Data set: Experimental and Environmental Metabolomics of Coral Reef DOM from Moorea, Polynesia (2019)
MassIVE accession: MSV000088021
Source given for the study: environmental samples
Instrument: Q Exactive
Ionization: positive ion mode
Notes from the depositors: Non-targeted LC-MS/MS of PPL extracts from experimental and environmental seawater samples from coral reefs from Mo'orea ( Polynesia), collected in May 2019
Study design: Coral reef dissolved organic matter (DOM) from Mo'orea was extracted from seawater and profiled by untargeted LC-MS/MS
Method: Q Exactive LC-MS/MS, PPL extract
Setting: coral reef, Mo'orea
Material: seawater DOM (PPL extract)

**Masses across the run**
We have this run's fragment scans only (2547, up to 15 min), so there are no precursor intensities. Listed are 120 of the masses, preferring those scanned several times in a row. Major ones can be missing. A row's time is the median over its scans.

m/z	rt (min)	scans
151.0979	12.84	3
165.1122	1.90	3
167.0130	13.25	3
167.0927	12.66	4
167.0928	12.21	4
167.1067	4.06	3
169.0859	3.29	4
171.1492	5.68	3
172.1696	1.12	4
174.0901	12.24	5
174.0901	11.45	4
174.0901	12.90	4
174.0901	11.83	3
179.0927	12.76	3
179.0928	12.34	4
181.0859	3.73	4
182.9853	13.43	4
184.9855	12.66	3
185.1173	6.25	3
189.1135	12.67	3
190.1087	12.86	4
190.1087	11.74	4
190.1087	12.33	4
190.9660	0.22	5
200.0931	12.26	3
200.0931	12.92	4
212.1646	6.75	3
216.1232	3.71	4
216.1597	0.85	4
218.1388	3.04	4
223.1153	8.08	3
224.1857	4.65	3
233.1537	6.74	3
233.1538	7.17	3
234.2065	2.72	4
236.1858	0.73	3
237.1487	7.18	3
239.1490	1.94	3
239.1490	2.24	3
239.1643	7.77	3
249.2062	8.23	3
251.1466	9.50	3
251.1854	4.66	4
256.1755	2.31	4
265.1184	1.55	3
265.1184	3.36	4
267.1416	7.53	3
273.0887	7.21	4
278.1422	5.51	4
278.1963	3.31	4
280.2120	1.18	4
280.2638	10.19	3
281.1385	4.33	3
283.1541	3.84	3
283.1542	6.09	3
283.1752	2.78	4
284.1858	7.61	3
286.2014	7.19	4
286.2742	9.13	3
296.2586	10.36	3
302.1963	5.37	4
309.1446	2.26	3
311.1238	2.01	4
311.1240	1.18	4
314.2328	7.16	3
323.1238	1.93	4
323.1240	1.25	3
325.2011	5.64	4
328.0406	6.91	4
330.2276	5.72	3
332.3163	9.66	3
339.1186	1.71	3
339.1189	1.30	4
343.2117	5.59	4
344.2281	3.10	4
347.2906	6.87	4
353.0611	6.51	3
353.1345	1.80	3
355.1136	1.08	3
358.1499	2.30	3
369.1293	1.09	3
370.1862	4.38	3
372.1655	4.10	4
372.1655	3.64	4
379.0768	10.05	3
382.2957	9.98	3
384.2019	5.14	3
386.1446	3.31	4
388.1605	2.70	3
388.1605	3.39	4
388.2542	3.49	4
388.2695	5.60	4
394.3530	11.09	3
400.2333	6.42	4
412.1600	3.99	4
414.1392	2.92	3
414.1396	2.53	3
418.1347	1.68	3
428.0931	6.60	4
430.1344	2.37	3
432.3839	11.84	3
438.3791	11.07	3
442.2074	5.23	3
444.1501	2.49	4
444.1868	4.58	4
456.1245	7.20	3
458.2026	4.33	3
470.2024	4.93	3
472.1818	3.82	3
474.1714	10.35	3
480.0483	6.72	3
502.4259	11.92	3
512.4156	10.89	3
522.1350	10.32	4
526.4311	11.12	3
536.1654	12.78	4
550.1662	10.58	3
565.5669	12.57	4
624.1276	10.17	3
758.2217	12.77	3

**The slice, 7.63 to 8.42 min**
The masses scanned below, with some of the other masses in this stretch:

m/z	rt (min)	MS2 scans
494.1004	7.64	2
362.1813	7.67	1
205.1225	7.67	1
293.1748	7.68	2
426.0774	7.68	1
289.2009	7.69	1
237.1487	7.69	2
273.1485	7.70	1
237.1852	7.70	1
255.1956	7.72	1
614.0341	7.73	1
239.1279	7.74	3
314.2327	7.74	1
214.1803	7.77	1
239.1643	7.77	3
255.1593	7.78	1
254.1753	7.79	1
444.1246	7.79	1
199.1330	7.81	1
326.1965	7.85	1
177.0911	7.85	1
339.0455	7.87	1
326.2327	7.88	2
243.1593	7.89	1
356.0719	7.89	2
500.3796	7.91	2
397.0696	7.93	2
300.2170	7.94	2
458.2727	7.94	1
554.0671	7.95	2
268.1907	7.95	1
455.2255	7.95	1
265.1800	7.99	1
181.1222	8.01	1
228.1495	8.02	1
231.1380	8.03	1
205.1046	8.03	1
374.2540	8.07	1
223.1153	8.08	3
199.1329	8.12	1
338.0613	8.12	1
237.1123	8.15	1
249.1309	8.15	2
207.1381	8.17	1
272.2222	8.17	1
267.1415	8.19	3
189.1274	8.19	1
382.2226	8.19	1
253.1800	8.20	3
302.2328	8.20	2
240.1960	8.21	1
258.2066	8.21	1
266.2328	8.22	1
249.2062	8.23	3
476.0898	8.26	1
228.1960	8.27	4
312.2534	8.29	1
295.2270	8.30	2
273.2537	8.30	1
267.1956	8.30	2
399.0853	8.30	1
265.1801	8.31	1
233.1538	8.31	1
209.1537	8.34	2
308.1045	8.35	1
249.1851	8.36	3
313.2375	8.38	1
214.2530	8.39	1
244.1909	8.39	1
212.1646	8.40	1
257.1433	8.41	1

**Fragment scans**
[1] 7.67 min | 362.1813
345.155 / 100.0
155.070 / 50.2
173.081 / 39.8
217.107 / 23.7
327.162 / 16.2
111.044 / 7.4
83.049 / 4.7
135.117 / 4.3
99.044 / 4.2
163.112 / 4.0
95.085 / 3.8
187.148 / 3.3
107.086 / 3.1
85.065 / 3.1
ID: Likely formula C16H24O8 ([M+NH4]+, ion C16H28NO8+). Confidence 0.96. Class: Carboxylic acids and derivatives.
Peaks: m/z 83.049 C5H7O+; m/z 99.044 C5H7O2+; m/z 111.044 C6H7O2+; m/z 135.117 C10H15+; m/z 155.070 C8H11O3+; m/z 163.112 C11H15O+; m/z 173.081 C8H13O4+; m/z 217.107 C10H17O5+; m/z 345.155 C16H25O8+
Possible structures for C16H24O8 [M+NH4]+ (probability): 1,4,11,14-tetraoxacycloicosane-5,10,15,20-tetrone, O=C1CCCCC(=O)OCCOC(=O)CCCCC(=O)OCCO1, p=0.42; 1,6,11,16-tetraoxacycloicosane-2,5,12,15-tetrone, O=C1CCC(=O)OCCCCOC(=O)CCC(=O)OCCCCO1, p=0.03; other, p=0.55

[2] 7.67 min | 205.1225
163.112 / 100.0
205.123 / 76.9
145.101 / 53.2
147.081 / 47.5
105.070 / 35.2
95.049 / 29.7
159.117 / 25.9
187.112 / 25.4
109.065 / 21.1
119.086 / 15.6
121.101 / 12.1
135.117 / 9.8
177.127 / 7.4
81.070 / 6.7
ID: Ion formula C13H17O2+; adduct and structure open. Confidence 1.00.
Peaks: m/z 81.070 C6H9+; m/z 95.049 C6H7O+; m/z 105.070 C8H9+; m/z 109.065 C7H9O+; m/z 119.086 C9H11+; m/z 121.101 C9H13+; m/z 135.117 C10H15+; m/z 145.101 C11H13+; m/z 147.081 C10H11O+; m/z 159.117 C12H15+; m/z 163.112 C11H15O+; m/z 177.127 C12H17O+; m/z 187.112 C13H15O+; m/z 205.123 C13H17O2+ precursor

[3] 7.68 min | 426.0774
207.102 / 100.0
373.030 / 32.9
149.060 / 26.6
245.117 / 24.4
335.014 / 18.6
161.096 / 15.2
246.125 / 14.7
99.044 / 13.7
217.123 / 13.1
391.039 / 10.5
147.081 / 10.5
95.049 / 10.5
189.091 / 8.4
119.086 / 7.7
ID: Candidate ion formulas, none certain: C12H22NNaO12P+ 0.74. Top candidate: [M+Na]+ of C12H22NO12P. If C12H22NNaO12P+: assigned ions: 335.014 C9H13NaO10P+, 207.102 C12H15O3+, 189.091 C12H13O2+, 161.096 C11H13O+, 149.060 C9H9O2+, 147.081 C10H11O+, 119.086 C9H11+, 99.044 C5H7O2+, 95.049 C6H7O+. Precursor loses H2O + NH3 to 391.039, C3H9NO2 to 335.014.

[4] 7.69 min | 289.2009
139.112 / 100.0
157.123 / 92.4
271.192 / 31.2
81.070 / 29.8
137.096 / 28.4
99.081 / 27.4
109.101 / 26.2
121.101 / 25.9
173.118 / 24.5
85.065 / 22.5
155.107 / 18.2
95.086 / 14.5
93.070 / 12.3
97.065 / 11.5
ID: Ion formula C15H29O5+; adduct and structure open. Confidence 0.98.
Peaks: m/z 81.070 C6H9+; m/z 85.065 C5H9O+; m/z 93.070 C7H9+; m/z 95.086 C7H11+; m/z 97.065 C6H9O+; m/z 99.081 C6H11O+; m/z 109.101 C8H13+; m/z 121.101 C9H13+; m/z 137.096 C9H13O+; m/z 139.112 C9H15O+; m/z 155.107 C9H15O2+; m/z 157.123 C9H17O2+; m/z 173.118 C9H17O3+; m/z 271.192 C15H27O4+

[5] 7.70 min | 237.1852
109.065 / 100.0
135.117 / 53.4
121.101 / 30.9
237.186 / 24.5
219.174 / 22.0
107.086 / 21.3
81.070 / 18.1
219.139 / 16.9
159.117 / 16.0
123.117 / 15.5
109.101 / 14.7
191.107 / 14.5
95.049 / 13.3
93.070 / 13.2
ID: Ion formula C15H25O2+; adduct and structure open. Confidence 1.00.
Peaks: m/z 81.070 C6H9+; m/z 93.070 C7H9+; m/z 95.049 C6H7O+; m/z 107.086 C8H11+; m/z 109.065 C7H9O+; m/z 109.101 C8H13+; m/z 121.101 C9H13+; m/z 123.117 C9H15+; m/z 135.117 C10H15+; m/z 159.117 C12H15+; m/z 219.174 C15H23O+; m/z 237.186 C15H25O2+ precursor

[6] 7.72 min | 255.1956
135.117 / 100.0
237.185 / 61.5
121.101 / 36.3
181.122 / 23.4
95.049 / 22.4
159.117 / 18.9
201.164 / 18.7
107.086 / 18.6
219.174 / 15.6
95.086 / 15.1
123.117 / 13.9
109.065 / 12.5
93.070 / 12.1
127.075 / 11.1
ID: Ion formula C15H27O3+; adduct and structure open. Confidence 1.00.
Peaks: m/z 93.070 C7H9+; m/z 95.049 C6H7O+; m/z 95.086 C7H11+; m/z 107.086 C8H11+; m/z 109.065 C7H9O+; m/z 121.101 C9H13+; m/z 123.117 C9H15+; m/z 127.075 C7H11O2+; m/z 135.117 C10H15+; m/z 159.117 C12H15+; m/z 181.122 C11H17O2+; m/z 201.164 C15H21+; m/z 219.174 C15H23O+; m/z 237.185 C15H25O2+

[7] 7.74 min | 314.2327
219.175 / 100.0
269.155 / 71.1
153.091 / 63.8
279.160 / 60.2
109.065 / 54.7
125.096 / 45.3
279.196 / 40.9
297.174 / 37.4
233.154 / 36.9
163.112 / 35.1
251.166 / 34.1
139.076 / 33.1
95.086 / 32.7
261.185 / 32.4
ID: Ion formula C17H32NO4+; adduct and structure open. Confidence 0.97.
Peaks: m/z 95.086 C7H11+; m/z 109.065 C7H9O+; m/z 125.096 C8H13O+; m/z 139.076 C8H11O2+; m/z 153.091 C9H13O2+; m/z 163.112 C11H15O+; m/z 219.175 C15H23O+; m/z 233.154 C15H21O2+; m/z 261.185 C17H25O2+; m/z 279.196 C17H27O3+

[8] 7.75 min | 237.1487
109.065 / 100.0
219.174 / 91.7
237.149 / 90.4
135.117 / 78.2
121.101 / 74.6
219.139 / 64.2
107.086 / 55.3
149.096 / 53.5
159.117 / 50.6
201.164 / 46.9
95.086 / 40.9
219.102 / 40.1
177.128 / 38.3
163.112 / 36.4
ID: Ion formula C14H21O3+; adduct and structure open. Confidence 1.00.
Peaks: m/z 95.086 C7H11+; m/z 107.086 C8H11+; m/z 109.065 C7H9O+; m/z 121.101 C9H13+; m/z 135.117 C10H15+; m/z 149.096 C10H13O+; m/z 159.117 C12H15+; m/z 163.112 C11H15O+; m/z 177.128 C12H17O+; m/z 219.139 C14H19O2+; m/z 237.149 C14H21O3+ precursor

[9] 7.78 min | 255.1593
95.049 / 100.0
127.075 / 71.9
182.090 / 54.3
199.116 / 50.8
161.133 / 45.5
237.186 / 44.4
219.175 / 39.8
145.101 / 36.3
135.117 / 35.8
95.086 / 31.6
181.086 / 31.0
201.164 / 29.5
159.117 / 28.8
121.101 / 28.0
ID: Ion formula C14H23O4+; adduct and structure open. Confidence 1.00.
Peaks: m/z 95.049 C6H7O+; m/z 95.086 C7H11+; m/z 121.101 C9H13+; m/z 127.075 C7H11O2+; m/z 135.117 C10H15+; m/z 145.101 C11H13+; m/z 159.117 C12H15+; m/z 161.133 C12H17+; m/z 181.086 C10H13O3+

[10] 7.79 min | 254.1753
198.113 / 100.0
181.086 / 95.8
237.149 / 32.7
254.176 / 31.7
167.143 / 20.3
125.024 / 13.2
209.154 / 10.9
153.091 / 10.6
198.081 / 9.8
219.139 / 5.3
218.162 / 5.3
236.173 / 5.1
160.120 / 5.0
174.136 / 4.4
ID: Ion formula C14H24NO3+; adduct and structure open. Confidence 0.99.
Peaks: m/z 125.024 C6H5O3+; m/z 153.091 C9H13O2+; m/z 167.143 C11H19O+; m/z 181.086 C10H13O3+; m/z 198.113 C10H16NO3+; m/z 209.154 C13H21O2+; m/z 219.139 C14H19O2+; m/z 237.149 C14H21O3+; m/z 254.176 C14H24NO3+ precursor

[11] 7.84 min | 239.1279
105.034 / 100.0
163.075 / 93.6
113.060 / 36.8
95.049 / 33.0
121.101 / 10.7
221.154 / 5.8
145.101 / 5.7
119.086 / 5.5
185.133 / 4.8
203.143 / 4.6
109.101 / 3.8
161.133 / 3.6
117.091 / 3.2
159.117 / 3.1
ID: Likely formula C13H18O4 ([M+H]+, ion C13H19O4+). Confidence 0.98. Class: Benzene and substituted derivatives.
Peaks: m/z 95.049 C6H7O+; m/z 105.034 C7H5O+; m/z 113.060 C6H9O2+; m/z 119.086 C9H11+; m/z 121.101 C9H13+; m/z 145.101 C11H13+; m/z 163.075 C10H11O2+

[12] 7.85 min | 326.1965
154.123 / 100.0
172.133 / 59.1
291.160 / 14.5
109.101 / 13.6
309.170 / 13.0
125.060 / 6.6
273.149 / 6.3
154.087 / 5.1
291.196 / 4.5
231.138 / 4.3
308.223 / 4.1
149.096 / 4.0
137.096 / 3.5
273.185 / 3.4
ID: Ion formula C17H28NO5+; adduct and structure open. Confidence 0.99.
Peaks: m/z 109.101 C8H13+; m/z 125.060 C7H9O2+; m/z 149.096 C10H13O+; m/z 154.087 C8H12NO2+; m/z 154.123 C9H16NO+; m/z 172.133 C9H18NO2+; m/z 231.138 C15H19O2+; m/z 273.149 C17H21O3+; m/z 291.160 C17H23O4+; m/z 309.170 C17H25O5+

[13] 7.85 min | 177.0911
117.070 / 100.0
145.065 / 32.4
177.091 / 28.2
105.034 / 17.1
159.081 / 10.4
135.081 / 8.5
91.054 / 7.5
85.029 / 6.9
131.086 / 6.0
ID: Ion formula C11H13O2+; adduct and structure open. Confidence 1.00.
Peaks: m/z 85.029 C4H5O2+; m/z 91.054 C7H7+; m/z 105.034 C7H5O+; m/z 117.070 C9H9+; m/z 131.086 C10H11+; m/z 135.081 C9H11O+; m/z 145.065 C10H9O+; m/z 159.081 C11H11O+; m/z 177.091 C11H13O2+ precursor

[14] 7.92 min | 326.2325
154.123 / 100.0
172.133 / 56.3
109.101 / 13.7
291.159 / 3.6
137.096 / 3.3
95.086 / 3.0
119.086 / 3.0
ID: Ion formula C18H32NO4+; adduct and structure open. Confidence 1.00.
Peaks: m/z 109.101 C8H13+; m/z 154.123 C9H16NO+; m/z 172.133 C9H18NO2+

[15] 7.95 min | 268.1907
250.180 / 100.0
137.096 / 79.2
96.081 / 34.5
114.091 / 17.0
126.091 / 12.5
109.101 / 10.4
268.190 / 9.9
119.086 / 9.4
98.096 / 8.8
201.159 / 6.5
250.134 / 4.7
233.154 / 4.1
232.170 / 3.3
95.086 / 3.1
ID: Ion formula C15H26NO3+; adduct and structure open. Confidence 1.00.
Peaks: m/z 96.081 C6H10N+; m/z 98.096 C6H12N+; m/z 109.101 C8H13+; m/z 114.091 C6H12NO+; m/z 119.086 C9H11+; m/z 126.091 C7H12NO+; m/z 137.096 C9H13O+; m/z 233.154 C15H21O2+; m/z 250.180 C15H24NO2+; m/z 268.190 C15H26NO3+ precursor
Possible structures for C15H25NO3 [M+H]+ (probability): 2-[1-[(2-oxoazepan-1-yl)methyl]cyclohexyl]acetic acid, O=C(O)CC1(CN2CCCCCC2=O)CCCCC1, p=0.25; other, p=0.75

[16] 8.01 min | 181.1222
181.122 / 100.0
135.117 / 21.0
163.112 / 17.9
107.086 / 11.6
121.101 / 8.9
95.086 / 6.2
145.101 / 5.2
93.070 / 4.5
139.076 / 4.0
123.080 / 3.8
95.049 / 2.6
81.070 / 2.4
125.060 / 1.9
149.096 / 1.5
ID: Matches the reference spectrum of Dihydroactinidiolide. Formula C11H16O2, ion [M+H]+, structure CC1(C)CCCC2(C)OC(=O)C=C12. Isomers are not excluded. Class: Organoheterocyclic compounds > Benzofurans.
Peaks: m/z 81.070 C6H9+; m/z 93.070 C7H9+; m/z 95.086 C7H11+; m/z 107.086 C8H11+; m/z 121.101 C9H13+; m/z 123.080 C8H11O+; m/z 125.060 C7H9O2+; m/z 135.117 C10H15+; m/z 139.076 C8H11O2+; m/z 145.101 C11H13+; m/z 163.112 C11H15O+; m/z 181.122 C11H17O2+ precursor

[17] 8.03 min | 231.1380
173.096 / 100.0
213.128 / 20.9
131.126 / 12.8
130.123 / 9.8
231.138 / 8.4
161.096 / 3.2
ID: Ion formula C15H19O2+; adduct and structure open. Confidence 1.00.
Peaks: m/z 173.096 C12H13O+; m/z 213.128 C15H17O+; m/z 231.138 C15H19O2+ precursor

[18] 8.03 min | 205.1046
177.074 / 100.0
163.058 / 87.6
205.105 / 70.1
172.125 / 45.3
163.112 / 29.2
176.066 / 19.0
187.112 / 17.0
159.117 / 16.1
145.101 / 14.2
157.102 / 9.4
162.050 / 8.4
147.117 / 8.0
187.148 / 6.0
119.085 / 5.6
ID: Ion formula C13H17S+; adduct and structure open. Confidence 0.99.
Peaks: m/z 119.085 C9H11+; m/z 145.101 C11H13+; m/z 147.117 C11H15+; m/z 157.102 C12H13+; m/z 159.117 C12H15+; m/z 163.058 C10H11S+; m/z 172.125 C13H16+•; m/z 176.066 C11H12S+•; m/z 177.074 C11H13S+; m/z 205.105 C13H17S+ precursor

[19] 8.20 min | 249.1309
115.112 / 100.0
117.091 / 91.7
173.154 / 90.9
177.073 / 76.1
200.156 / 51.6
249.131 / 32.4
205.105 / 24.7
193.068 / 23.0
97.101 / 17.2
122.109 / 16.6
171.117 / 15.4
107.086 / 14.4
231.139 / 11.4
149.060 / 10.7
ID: Best ion formula, uncertain: C15H21OS+. This scan alone may not settle the call. Confidence 0.87.
Peaks: m/z 97.101 C7H13+; m/z 107.086 C8H11+; m/z 115.112 C7H15O+; m/z 171.117 C13H15+; m/z 177.073 C11H13S+; m/z 193.068 C11H13OS+; m/z 200.156 C15H20+•; m/z 205.105 C13H17S+; m/z 249.131 C15H21OS+ precursor

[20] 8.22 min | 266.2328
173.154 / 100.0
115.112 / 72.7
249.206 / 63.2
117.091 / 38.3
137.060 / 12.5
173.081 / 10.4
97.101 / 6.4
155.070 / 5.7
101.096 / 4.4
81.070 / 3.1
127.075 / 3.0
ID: [M+NH4]+ of C13H28O4; best candidate, uncertain: Tri(propylene glycol) butyl ether, CCCCOCC(C)OCC(C)OCC(C)O. Confidence 0.70. Class: Organooxygen compounds.
Peaks: m/z 97.101 C7H13+; m/z 101.096 C6H13O+; m/z 115.112 C7H15O+; m/z 117.091 C6H13O2+; m/z 173.154 C10H21O2+; m/z 249.206 C13H29O4+
Possible structures for C13H28O4 [M+NH4]+ (probability): Tri(propylene glycol) butyl ether, CCCCOCC(C)OCC(C)OCC(C)O, p=0.70; 3-[3-(3-butoxypropoxy)propoxy]propan-1-ol, CCCCOCCCOCCCOCCCO, p=0.08; other, p=0.22

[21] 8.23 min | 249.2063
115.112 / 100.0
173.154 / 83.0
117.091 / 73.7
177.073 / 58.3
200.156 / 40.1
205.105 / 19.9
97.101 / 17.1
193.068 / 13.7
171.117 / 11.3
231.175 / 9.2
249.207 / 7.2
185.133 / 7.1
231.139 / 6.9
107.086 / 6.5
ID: Comes out with scan 20, and the two masses fit one molecule, C13H28O4, as [M+NH4]+ there and [M+H]+ here. The ion is then C13H29O4+.
Peaks: m/z 97.101 C7H13+; m/z 107.086 C8H11+; m/z 115.112 C7H15O+; m/z 117.091 C6H13O2+; m/z 173.154 C10H21O2+; m/z 249.207 C13H29O4+ precursor

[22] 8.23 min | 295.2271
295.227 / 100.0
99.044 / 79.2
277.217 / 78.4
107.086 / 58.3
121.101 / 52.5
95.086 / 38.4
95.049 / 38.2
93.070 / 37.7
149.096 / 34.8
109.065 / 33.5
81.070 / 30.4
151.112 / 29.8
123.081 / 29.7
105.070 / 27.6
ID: Ion formula C18H31O3+; adduct and structure open. Confidence 1.00.
Peaks: m/z 81.070 C6H9+; m/z 93.070 C7H9+; m/z 95.049 C6H7O+; m/z 95.086 C7H11+; m/z 99.044 C5H7O2+; m/z 105.070 C8H9+; m/z 107.086 C8H11+; m/z 109.065 C7H9O+; m/z 121.101 C9H13+; m/z 123.081 C8H11O+; m/z 149.096 C10H13O+; m/z 151.112 C10H15O+; m/z 277.217 C18H29O2+; m/z 295.227 C18H31O3+ precursor

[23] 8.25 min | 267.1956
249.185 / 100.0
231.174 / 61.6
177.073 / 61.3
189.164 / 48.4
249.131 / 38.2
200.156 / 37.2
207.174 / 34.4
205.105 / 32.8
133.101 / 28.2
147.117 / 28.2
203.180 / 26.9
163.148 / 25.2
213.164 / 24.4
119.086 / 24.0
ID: Likely formula C16H26O3 ([M+H]+, ion C16H27O3+). Confidence 0.92.
Peaks: m/z 119.086 C9H11+; m/z 133.101 C10H13+; m/z 147.117 C11H15+; m/z 163.148 C12H19+; m/z 189.164 C14H21+; m/z 200.156 C15H20+•; m/z 203.180 C15H23+; m/z 207.174 C14H23O+; m/z 213.164 C16H21+; m/z 231.174 C16H23O+; m/z 249.185 C16H25O2+

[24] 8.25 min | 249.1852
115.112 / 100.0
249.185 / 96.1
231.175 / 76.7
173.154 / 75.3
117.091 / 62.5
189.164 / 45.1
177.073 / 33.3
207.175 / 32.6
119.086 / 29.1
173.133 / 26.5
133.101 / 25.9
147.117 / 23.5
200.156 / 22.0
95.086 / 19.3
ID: Elutes with scan 23, and together they fit one molecule, C16H26O3, as [M+H]+ there and [M+H-H2O]+ here. That would make the ion C16H25O2+.
Peaks: m/z 95.086 C7H11+; m/z 115.112 C7H15O+; m/z 117.091 C6H13O2+; m/z 119.086 C9H11+; m/z 133.101 C10H13+; m/z 147.117 C11H15+; m/z 173.133 C13H17+; m/z 173.154 C10H21O2+; m/z 189.164 C14H21+; m/z 200.156 C15H20+•; m/z 207.175 C14H23O+; m/z 231.175 C16H23O+; m/z 249.185 C16H25O2+ precursor

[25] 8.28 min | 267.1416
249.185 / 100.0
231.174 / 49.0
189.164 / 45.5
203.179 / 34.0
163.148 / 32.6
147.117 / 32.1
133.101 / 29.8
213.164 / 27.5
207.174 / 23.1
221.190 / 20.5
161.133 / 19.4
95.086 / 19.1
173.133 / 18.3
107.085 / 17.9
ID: Likely formula C15H22O2S ([M+H]+, ion C15H23O2S+). This scan alone may not settle the call. Confidence 0.81.
Peaks: m/z 95.086 C7H11+; m/z 107.085 C8H11+; m/z 133.101 C10H13+; m/z 147.117 C11H15+; m/z 161.133 C12H17+; m/z 163.148 C12H19+; m/z 173.133 C13H17+; m/z 189.164 C14H21+; m/z 203.179 C15H23+; m/z 207.174 C14H23O+

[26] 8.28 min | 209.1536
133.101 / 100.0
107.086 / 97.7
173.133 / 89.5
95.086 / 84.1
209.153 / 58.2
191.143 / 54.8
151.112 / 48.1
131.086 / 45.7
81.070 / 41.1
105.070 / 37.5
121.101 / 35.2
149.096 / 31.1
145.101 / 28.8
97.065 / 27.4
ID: Ion formula C13H21O2+; adduct and structure open. Confidence 1.00.
Peaks: m/z 81.070 C6H9+; m/z 95.086 C7H11+; m/z 97.065 C6H9O+; m/z 105.070 C8H9+; m/z 107.086 C8H11+; m/z 121.101 C9H13+; m/z 131.086 C10H11+; m/z 133.101 C10H13+; m/z 145.101 C11H13+; m/z 149.096 C10H13O+; m/z 151.112 C10H15O+; m/z 173.133 C13H17+; m/z 191.143 C13H19O+; m/z 209.153 C13H21O2+ precursor

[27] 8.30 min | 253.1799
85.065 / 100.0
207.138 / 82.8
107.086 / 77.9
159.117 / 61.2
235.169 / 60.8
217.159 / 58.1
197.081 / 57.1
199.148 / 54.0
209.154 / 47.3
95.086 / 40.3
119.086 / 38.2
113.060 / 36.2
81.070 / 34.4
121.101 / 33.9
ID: Ion formula C15H25O3+; adduct and structure open. Confidence 1.00.
Peaks: m/z 81.070 C6H9+; m/z 85.065 C5H9O+; m/z 95.086 C7H11+; m/z 107.086 C8H11+; m/z 113.060 C6H9O2+; m/z 119.086 C9H11+; m/z 121.101 C9H13+; m/z 159.117 C12H15+; m/z 199.148 C15H19+; m/z 207.138 C13H19O2+; m/z 209.154 C13H21O2+; m/z 217.159 C15H21O+; m/z 235.169 C15H23O2+

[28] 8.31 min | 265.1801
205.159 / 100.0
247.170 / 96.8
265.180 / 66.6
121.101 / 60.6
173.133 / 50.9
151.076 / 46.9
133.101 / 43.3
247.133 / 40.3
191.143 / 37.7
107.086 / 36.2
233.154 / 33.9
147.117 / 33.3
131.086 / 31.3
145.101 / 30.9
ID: Ion formula C16H25O3+; adduct and structure open. Confidence 1.00.
Peaks: m/z 107.086 C8H11+; m/z 121.101 C9H13+; m/z 131.086 C10H11+; m/z 133.101 C10H13+; m/z 145.101 C11H13+; m/z 147.117 C11H15+; m/z 151.076 C9H11O2+; m/z 173.133 C13H17+; m/z 191.143 C13H19O+; m/z 205.159 C14H21O+; m/z 233.154 C15H21O2+; m/z 247.170 C16H23O2+; m/z 265.180 C16H25O3+ precursor

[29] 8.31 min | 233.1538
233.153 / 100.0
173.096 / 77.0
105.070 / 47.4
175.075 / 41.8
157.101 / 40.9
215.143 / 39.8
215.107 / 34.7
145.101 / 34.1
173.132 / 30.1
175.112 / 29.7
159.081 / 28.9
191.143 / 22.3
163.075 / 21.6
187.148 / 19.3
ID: Ion formula C15H21O2+; adduct and structure open. Confidence 1.00. Class: Prenol lipids.
Peaks: m/z 105.070 C8H9+; m/z 145.101 C11H13+; m/z 157.101 C12H13+; m/z 159.081 C11H11O+; m/z 163.075 C10H11O2+; m/z 173.096 C12H13O+; m/z 173.132 C13H17+; m/z 175.075 C11H11O2+; m/z 175.112 C12H15O+; m/z 187.148 C14H19+; m/z 191.143 C13H19O+; m/z 215.143 C15H19O+; m/z 233.153 C15H21O2+ precursor

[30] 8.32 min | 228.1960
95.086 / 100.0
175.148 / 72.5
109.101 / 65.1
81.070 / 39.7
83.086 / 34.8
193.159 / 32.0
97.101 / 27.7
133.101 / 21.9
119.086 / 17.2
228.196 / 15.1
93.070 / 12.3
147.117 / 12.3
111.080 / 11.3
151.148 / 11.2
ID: Ion formula C13H26NO2+; adduct and structure open. Confidence 1.00. Class: Fatty Acyls.
Peaks: m/z 81.070 C6H9+; m/z 83.086 C6H11+; m/z 93.070 C7H9+; m/z 95.086 C7H11+; m/z 97.101 C7H13+; m/z 109.101 C8H13+; m/z 111.080 C7H11O+; m/z 119.086 C9H11+; m/z 133.101 C10H13+; m/z 147.117 C11H15+; m/z 151.148 C11H19+; m/z 175.148 C13H19+; m/z 193.159 C13H21O+; m/z 228.196 C13H26NO2+ precursor

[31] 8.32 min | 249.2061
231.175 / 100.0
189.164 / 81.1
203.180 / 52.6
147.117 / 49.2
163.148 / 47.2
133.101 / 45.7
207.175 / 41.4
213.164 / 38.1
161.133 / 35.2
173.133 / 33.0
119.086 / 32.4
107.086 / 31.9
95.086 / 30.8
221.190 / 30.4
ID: Elutes with scan 20, and together they fit one molecule, C13H28O4, as [M+NH4]+ there and [M+H]+ here. So this ion is probably C13H29O4+.

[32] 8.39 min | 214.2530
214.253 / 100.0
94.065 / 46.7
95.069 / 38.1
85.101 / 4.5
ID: Ion formula C14H32N+; adduct and structure open.

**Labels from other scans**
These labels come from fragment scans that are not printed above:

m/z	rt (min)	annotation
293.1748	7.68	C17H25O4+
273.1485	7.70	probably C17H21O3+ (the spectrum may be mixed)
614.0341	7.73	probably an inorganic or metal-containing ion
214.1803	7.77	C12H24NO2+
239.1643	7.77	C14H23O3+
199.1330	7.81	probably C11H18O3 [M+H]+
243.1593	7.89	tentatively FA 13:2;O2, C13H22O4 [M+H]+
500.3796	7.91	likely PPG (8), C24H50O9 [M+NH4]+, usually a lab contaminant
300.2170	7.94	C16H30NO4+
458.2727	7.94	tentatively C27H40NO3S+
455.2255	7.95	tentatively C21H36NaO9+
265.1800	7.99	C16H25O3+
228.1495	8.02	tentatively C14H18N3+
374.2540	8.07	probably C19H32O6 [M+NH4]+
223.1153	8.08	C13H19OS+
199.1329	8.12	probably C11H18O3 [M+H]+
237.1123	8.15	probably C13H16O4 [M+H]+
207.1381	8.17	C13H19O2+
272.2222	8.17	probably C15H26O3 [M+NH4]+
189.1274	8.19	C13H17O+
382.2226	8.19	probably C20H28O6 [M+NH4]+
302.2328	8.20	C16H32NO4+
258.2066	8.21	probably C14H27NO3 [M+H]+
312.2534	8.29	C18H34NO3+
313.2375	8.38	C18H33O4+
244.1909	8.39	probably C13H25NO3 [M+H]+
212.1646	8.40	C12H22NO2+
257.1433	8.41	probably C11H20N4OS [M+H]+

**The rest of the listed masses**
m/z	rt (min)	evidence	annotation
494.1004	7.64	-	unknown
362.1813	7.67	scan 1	probably C16H24O8 [M+NH4]+
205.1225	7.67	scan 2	C13H17O2+
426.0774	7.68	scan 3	unknown
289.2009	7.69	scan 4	C15H29O5+
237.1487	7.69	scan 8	C14H21O3+
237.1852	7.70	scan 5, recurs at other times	C15H25O2+ (perhaps background, or a peak's tail)
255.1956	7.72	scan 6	C15H27O3+
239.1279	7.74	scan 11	probably C13H18O4 [M+H]+
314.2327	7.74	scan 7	C17H32NO4+
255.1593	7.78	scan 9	C14H23O4+
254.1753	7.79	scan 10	C14H24NO3+
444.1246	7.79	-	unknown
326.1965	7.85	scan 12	C17H28NO5+
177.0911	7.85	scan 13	C11H13O2+
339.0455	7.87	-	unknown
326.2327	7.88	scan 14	C18H32NO4+
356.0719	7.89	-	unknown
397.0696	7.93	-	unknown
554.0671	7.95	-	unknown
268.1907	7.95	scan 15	C15H26NO3+
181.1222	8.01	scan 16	putatively Dihydroactinidiolide, C11H16O2 [M+H]+
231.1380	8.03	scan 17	C15H19O2+
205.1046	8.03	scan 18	C13H17S+
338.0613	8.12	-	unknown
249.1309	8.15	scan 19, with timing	probably [M+H-H2O]+ of the molecule that gives 267.1415 (C15H22O2S)
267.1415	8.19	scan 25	probably C15H22O2S [M+H]+
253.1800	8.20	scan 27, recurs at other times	C15H25O3+ (perhaps background, or a peak's tail)
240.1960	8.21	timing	probably [M+H-H2O]+ of the molecule that gives 258.2066 (C14H27NO3)
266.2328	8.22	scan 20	tentatively Tri(propylene glycol) butyl ether, C13H28O4 [M+NH4]+, usually a lab contaminant
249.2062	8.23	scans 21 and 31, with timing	probably [M+H]+ of the molecule that gives 266.2328 (tentatively Tri(propylene glycol) butyl ether), usually a lab contaminant
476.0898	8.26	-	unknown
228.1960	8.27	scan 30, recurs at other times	C13H26NO2+ (perhaps background, or a peak's tail)
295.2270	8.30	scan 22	C18H31O3+
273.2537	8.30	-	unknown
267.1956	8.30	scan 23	probably C16H26O3 [M+H]+
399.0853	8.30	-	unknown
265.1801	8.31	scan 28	C16H25O3+
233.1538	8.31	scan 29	C15H21O2+
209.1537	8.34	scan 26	C13H21O2+
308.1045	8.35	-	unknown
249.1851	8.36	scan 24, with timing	probably [M+H-H2O]+ of the molecule that gives 267.1956 (C16H26O3)
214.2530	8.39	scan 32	probably C14H32N+

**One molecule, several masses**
- At 8.19 min, 2 masses probably come from one molecule, C15H22O2S: 267.1415 [M+H]+ and 249.1309 [M+H-H2O]+.
- At 8.21 min, 2 masses probably come from one molecule, C14H27NO3: 258.2066 [M+H]+ and 240.1960 [M+H-H2O]+.
- At 8.22 min, 2 masses probably come from one molecule, tentatively Tri(propylene glycol) butyl ether (C13H28O4), usually a lab contaminant: 266.2328 [M+NH4]+ and 249.2062 [M+H]+.
- At 8.30 min, 2 masses probably come from one molecule, C16H26O3: 267.1956 [M+H]+ and 249.1851 [M+H-H2O]+.